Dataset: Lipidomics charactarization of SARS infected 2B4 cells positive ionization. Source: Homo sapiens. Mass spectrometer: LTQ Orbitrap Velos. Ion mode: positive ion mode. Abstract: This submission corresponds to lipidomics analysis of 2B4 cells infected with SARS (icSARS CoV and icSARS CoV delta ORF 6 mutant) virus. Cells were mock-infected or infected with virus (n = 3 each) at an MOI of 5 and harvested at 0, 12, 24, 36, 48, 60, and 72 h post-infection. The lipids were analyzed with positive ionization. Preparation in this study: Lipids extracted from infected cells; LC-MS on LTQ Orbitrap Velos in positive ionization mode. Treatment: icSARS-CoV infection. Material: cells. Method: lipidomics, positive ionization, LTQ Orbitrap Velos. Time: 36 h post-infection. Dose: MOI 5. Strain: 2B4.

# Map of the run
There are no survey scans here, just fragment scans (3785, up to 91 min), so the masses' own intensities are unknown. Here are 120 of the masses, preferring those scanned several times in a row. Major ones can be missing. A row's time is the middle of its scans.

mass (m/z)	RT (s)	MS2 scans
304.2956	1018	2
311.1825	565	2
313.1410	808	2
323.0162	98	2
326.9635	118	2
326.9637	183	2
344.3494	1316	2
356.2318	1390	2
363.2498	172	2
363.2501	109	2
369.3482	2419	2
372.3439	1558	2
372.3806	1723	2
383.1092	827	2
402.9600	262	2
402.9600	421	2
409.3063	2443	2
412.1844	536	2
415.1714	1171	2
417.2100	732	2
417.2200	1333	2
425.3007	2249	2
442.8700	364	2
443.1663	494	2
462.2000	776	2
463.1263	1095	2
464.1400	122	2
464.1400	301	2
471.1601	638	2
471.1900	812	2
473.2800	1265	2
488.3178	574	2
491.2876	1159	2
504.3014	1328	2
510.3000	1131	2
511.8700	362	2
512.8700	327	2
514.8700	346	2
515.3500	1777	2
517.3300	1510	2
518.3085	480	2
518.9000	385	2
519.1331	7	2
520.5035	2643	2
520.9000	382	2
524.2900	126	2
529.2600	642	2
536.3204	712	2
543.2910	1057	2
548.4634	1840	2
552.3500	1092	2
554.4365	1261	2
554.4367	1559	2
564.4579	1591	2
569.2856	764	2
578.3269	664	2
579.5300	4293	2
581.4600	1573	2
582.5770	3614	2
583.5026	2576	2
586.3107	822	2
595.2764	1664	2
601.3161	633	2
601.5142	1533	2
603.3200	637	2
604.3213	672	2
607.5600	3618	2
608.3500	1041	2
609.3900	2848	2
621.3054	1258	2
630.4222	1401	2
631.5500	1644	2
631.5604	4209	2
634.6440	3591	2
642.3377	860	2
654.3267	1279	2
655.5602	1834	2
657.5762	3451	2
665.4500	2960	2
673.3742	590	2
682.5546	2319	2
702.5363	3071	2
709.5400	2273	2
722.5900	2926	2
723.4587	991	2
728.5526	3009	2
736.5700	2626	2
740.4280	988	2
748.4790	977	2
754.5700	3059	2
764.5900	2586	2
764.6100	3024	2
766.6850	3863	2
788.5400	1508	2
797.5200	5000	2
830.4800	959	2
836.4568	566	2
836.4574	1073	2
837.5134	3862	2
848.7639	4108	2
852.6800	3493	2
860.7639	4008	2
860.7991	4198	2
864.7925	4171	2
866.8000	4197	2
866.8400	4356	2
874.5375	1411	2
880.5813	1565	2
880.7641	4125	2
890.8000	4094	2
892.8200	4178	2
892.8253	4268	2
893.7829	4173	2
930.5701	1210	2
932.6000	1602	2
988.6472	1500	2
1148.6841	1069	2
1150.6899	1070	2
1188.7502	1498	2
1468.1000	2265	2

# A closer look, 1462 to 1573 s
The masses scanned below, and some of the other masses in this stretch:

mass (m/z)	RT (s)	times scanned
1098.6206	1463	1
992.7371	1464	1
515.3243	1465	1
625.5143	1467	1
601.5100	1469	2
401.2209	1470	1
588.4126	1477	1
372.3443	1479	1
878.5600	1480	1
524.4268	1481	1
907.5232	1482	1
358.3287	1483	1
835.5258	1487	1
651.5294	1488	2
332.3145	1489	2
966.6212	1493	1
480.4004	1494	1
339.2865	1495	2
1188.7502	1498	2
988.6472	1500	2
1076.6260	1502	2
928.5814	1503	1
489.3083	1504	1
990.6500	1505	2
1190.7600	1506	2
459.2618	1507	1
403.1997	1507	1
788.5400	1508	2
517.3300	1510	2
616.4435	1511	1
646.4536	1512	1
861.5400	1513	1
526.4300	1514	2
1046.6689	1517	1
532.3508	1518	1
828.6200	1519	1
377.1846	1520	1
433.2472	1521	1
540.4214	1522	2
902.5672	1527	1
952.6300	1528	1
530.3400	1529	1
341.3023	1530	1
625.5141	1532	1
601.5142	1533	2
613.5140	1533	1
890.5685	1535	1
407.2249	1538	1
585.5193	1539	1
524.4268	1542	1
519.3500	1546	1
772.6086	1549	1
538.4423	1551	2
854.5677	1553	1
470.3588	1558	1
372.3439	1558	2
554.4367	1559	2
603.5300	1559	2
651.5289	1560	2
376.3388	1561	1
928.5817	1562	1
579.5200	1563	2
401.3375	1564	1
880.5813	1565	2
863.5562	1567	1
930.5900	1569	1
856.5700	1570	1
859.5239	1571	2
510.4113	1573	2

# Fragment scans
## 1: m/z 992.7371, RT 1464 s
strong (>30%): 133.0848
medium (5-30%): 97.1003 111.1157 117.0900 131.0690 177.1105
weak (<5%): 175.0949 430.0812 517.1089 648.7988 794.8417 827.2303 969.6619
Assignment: Ion C50H106NO17+, likely [M+NH4]+ of C50H102O17; structure open. Confidence 0.90.
Peak assignments:
  m/z 97.1003 C7H13+
  m/z 111.1157 C8H15+
  m/z 117.0900 C6H13O2+
  m/z 131.0690 C6H11O3+
  m/z 133.0848 C6H13O3+
  m/z 175.0949 C8H15O4+
  m/z 177.1105 C8H17O4+
Ranked candidates for C50H102O17 [M+NH4]+:
  CCCCCCCCCCCCCCCCCCOCCOCCOCCOCCOCCOCCOCCOCCOCCOCCOCCOCCOCCOCCOCCOCCO (0.50)
  CC(C)CCCCCCCCCCCCCCCOCCOCCOCCOCCOCCOCCOCCOCCOCCOCCOCCOCCOCCOCCOCCOCCO (0.05)
  not listed (0.45)

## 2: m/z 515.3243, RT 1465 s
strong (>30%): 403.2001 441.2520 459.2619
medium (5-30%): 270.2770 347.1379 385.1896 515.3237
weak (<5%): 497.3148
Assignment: Best ion formula, uncertain: C31H48O4P+. Confidence 0.57.
Peak assignments:
  m/z 347.1379 C19H24O4P+
  m/z 385.1896 C23H30O3P+
  m/z 403.2001 C23H32O4P+
  m/z 441.2520 C27H38O3P+ (C4H10O lost)
  m/z 459.2619 C27H40O4P+ (C4H8 lost)
  m/z 515.3237 C31H48O4P+ (precursor)

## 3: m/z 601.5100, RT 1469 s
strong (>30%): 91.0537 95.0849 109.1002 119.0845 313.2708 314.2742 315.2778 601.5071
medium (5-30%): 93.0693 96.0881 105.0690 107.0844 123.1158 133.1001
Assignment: Small ions: 133.1001 C10H13+, 123.1158 C9H15+, 119.0845 C9H11+, 109.1002 C8H13+, 107.0844 C8H11+, 105.0690 C8H9+, 95.0849 C7H11+, 93.0693 C7H9+, 91.0537 C7H7+. Possible markers: 91.0537 (benzyl or tropylium).

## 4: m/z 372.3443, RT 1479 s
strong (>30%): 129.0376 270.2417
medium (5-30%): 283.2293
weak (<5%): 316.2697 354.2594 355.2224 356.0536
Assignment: Best ion formula, uncertain: C22H46NO3+. This scan alone may not settle the call.

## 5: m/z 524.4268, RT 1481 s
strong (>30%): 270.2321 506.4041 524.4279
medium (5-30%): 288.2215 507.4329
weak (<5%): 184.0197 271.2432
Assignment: Best ion formula, uncertain: C31H58NO5+. This scan alone may not settle the call. Confidence 0.76.
Peak assignments:
  m/z 270.2321 C20H30+•
  m/z 524.4279 C31H58NO5+ (precursor)

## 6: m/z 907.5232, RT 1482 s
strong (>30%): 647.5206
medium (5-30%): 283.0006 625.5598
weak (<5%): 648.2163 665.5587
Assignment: Ion C47H81NaO13P+, likely [M+Na]+ of C47H81O13P; structure open. This scan alone may not settle the call. Confidence 0.76.
Peak assignments:
  m/z 647.5206 C40H71O6+

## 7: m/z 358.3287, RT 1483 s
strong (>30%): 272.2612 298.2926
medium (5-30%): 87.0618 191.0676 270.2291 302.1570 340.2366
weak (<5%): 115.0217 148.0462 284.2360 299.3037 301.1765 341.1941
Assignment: Best ion formula, uncertain: C21H44NO3+. This scan alone may not settle the call.

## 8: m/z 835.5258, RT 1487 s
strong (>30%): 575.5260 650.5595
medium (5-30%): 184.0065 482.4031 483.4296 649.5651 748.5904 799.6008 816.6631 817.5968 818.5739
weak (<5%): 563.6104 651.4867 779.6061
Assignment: Best ion formula, uncertain: C43H80O13P+. This scan alone may not settle the call.

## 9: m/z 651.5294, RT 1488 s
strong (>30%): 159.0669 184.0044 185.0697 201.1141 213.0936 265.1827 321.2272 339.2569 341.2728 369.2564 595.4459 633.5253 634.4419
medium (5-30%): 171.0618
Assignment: Ion formula C43H71O4+; adduct and structure open. This scan alone may not settle the call. Much of the strong signal is not assigned to this ion.

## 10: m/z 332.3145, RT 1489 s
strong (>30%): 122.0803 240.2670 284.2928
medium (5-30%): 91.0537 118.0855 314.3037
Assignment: Precursor loses H2O to 314.3037. Small ions: 122.0803 C4H12NO3+, 118.0855 C5H12NO2+, 91.0537 C7H7+. Possible markers: 91.0537 (benzyl or tropylium).

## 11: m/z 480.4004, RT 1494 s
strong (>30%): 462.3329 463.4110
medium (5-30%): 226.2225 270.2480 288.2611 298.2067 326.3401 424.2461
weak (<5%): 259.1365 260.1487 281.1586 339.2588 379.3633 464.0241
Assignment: Best ion formula, uncertain: C29H54NO4+. This scan alone may not settle the call.

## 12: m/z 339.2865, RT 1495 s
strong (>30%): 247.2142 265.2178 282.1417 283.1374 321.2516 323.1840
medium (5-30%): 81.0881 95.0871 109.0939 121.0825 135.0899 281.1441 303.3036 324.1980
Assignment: Best ion formula, uncertain: C21H39O3+. This scan alone may not settle the call. Much of the strong signal is not assigned to this ion.

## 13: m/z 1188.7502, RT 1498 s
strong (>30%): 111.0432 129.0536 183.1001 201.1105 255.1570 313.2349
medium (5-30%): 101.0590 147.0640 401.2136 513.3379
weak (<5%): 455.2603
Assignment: Best ion formula, uncertain: C63H106N5O16+. This scan alone may not settle the call. Confidence 0.72.
Peak assignments:
  m/z 101.0590 C5H9O2+
  m/z 111.0432 C6H7O2+
  m/z 129.0536 C6H9O3+
  m/z 147.0640 C6H11O4+
  m/z 183.1001 C10H15O3+
  m/z 201.1105 C10H17O4+
  m/z 255.1570 C14H23O4+
  m/z 313.2349 C18H33O4+
  m/z 401.2136 C20H33O8+

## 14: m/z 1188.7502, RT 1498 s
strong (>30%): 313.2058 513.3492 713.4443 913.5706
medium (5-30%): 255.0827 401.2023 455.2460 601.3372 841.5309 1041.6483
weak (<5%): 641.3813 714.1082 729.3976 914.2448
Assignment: Best ion formula, uncertain: C63H106N5O16+. This scan alone may not settle the call. Confidence 0.72.
Peak assignments:
  m/z 313.2058 C11H29N4O6+
  m/z 713.4443 C39H61N4O8+
  m/z 841.5309 C39H77N4O15+
  m/z 1041.6483 C53H93N4O16+

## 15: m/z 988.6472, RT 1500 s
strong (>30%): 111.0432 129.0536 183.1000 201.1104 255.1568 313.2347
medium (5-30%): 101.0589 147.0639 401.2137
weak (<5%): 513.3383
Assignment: Best ion formula, uncertain: C52H94NO16+. Confidence 0.64.
Peak assignments:
  m/z 101.0589 C5H9O2+
  m/z 111.0432 C6H7O2+
  m/z 129.0536 C6H9O3+
  m/z 147.0639 C6H11O4+
  m/z 183.1000 C10H15O3+
  m/z 201.1104 C10H17O4+
  m/z 255.1568 C14H23O4+
  m/z 313.2347 C18H33O4+
  m/z 401.2137 C20H33O8+

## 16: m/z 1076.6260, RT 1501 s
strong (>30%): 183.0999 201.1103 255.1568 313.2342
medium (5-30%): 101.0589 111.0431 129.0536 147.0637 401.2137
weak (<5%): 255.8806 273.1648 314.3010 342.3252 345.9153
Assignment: Small ions: 129.0536 C6H9O3+, 111.0431 C6H7O2+, 101.0589 C5H9O2+.

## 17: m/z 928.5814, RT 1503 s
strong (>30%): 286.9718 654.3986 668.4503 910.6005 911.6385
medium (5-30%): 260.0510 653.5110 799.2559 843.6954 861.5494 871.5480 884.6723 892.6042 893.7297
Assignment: Best ion formula, uncertain: C49H87NO13P+. This ion alone may not settle the call.

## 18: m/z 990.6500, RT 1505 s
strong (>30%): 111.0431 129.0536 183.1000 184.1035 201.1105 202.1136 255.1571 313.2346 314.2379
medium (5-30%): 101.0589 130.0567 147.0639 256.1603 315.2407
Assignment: Small ions: 129.0536 C6H9O3+, 111.0431 C6H7O2+, 101.0589 C5H9O2+.

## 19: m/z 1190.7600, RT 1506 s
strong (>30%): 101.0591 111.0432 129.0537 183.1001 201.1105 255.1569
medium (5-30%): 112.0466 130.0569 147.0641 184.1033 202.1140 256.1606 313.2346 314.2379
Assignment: Best ion formula, uncertain: C63H106N5O16+. The selected precursor is its M+2 isotope peak. Confidence 0.66.

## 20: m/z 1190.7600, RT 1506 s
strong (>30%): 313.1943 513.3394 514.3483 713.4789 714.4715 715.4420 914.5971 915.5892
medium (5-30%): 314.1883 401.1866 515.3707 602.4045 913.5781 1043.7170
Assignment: Best ion formula, uncertain: C63H106N5O16+. The selected precursor is its M+2 isotope peak. Confidence 0.66.

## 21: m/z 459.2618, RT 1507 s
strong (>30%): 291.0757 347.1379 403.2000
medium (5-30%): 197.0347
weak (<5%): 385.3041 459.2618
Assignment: Best ion formula, uncertain: C27H40O4P+. Confidence 0.54.
Peak assignments:
  m/z 197.0347 C9H10O3P+
  m/z 291.0757 C15H16O4P+
  m/z 347.1379 C19H24O4P+
  m/z 403.2000 C23H32O4P+ (C4H8 lost)
  m/z 459.2618 C27H40O4P+ (precursor)

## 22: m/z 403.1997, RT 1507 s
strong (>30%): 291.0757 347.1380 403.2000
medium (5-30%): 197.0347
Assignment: Best ion formula, uncertain: C23H32O4P+. Confidence 0.60.
Peak assignments:
  m/z 197.0347 C9H10O3P+
  m/z 291.0757 C15H16O4P+
  m/z 347.1380 C19H24O4P+ (C4H8 lost)
  m/z 403.2000 C23H32O4P+ (precursor)
Ranked candidates for C23H31O4P [M+H]+:
  Cc1cc2c(c(C(C)(C)C)c1)OP(=O)(O)Oc1c(cc(C)cc1C(C)(C)C)C2 (0.31)
  not listed (0.69)

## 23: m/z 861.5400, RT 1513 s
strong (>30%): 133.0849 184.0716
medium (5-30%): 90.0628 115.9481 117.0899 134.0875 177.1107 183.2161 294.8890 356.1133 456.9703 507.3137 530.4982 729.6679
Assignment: Small ions: 133.0849 C6H13O3+, 117.0899 C6H13O2+. Possible markers: 133.0849 (polyethylene glycol unit).

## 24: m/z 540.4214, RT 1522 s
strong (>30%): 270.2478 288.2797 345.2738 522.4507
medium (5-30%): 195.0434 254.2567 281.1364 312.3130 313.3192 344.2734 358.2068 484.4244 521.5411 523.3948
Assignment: Best ion formula, uncertain: C31H58NO6+. This scan alone may not settle the call.

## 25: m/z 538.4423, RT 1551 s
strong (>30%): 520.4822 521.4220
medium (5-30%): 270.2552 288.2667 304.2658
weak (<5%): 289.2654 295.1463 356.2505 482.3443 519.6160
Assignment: Best ion formula, uncertain: C32H60NO5+. This scan alone may not settle the call.

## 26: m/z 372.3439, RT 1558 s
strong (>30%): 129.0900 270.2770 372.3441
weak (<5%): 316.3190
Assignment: Ion formula C22H46NO3+; adduct and structure open. This scan alone may not settle the call. Confidence 0.94.
Peak assignments:
  m/z 129.0900 C7H13O2+
  m/z 270.2770 C17H36NO+
  m/z 372.3441 C22H46NO3+ (precursor)

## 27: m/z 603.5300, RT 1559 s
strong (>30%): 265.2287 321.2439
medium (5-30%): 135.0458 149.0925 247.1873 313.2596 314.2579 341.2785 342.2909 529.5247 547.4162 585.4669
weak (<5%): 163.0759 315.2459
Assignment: Best ion formula, uncertain: C39H71O4+.

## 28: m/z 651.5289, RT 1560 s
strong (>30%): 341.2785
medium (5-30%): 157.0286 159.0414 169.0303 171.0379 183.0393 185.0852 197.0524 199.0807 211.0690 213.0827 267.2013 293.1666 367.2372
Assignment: Ion formula C43H71O4+; adduct and structure open. This scan alone may not settle the call. Much of the strong signal is not assigned to this ion.

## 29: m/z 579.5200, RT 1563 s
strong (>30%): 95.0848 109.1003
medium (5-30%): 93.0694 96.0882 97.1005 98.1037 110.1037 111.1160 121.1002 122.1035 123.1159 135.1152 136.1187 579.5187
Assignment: Small ions: 135.1152 C10H15+, 123.1159 C9H15+, 121.1002 C9H13+, 111.1160 C8H15+, 109.1003 C8H13+, 97.1005 C7H13+, 95.0848 C7H11+, 93.0694 C7H9+. Tentative formulas, best first: C39H67N2O+ 0.16.

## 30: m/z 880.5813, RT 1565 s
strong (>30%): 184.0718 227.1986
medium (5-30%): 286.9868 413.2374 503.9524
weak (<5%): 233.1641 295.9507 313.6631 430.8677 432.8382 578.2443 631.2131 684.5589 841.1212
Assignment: Best ion formula, uncertain: C45H87NO13P+. This scan alone may not settle the call. Confidence 0.74.
Peak assignments:
  m/z 184.0718 C5H15NO4P+
  m/z 227.1986 C14H27O2+

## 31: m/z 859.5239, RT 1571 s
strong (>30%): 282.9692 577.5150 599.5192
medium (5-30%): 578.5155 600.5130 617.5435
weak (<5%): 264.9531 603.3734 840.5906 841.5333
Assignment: Best ion formula, uncertain: C43H81NaO13P+. This scan alone may not settle the call.

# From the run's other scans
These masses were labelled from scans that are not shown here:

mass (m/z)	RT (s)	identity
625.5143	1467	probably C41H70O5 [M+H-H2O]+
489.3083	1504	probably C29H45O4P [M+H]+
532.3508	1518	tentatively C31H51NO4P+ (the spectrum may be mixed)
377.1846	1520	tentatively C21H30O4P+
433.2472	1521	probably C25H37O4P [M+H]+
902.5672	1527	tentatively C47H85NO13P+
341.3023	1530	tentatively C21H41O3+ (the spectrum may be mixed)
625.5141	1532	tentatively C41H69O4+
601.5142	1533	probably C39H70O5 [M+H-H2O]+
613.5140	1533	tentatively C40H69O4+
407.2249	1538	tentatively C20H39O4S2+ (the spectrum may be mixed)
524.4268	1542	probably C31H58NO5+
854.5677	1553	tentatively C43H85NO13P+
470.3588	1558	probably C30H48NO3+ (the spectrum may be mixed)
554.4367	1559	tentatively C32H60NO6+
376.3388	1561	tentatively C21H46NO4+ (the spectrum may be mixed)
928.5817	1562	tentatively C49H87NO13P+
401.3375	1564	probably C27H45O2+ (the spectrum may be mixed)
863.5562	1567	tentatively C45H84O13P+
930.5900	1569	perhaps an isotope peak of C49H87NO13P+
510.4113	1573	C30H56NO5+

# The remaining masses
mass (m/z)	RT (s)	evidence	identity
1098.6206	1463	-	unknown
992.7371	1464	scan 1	probably C50H102O17 [M+NH4]+
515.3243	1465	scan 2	tentatively C31H48O4P+
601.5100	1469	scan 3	unknown
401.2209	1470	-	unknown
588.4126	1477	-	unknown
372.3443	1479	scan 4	tentatively C22H46NO3+
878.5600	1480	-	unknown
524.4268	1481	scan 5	tentatively C31H58NO5+
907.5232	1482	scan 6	probably C47H81O13P [M+Na]+
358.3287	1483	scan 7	tentatively C21H44NO3+
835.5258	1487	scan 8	tentatively C43H80O13P+
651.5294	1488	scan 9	probably C43H71O4+ (the spectrum may be mixed)
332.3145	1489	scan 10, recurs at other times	unknown (perhaps background, or a peak's tail)
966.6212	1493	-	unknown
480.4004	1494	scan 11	tentatively C29H54NO4+
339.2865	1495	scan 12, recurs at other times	tentatively C21H39O3+ (the spectrum may be mixed) (perhaps background, or a peak's tail)
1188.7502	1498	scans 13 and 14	tentatively C63H106N5O16+
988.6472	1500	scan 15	tentatively C52H94NO16+
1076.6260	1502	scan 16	unknown
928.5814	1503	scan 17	tentatively C49H87NO13P+
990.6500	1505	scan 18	unknown
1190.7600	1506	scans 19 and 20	perhaps an isotope peak of C63H106N5O16+
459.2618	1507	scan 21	tentatively C27H40O4P+
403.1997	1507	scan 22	tentatively C23H32O4P+
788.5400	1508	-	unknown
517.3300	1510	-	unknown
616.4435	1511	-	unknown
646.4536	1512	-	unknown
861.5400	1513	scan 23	unknown
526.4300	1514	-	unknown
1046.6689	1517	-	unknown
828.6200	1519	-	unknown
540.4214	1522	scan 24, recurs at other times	tentatively C31H58NO6+ (perhaps background, or a peak's tail)
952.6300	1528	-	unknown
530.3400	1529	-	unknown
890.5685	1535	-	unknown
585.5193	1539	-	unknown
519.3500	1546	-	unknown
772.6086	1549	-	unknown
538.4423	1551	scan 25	tentatively C32H60NO5+
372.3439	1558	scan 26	probably C22H46NO3+
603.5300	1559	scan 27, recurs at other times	tentatively C39H71O4+ (perhaps background, or a peak's tail)
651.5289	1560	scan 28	probably C43H71O4+ (the spectrum may be mixed)
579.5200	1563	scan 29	unknown
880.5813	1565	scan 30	tentatively C45H87NO13P+
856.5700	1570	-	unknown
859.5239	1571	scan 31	tentatively C43H81NaO13P+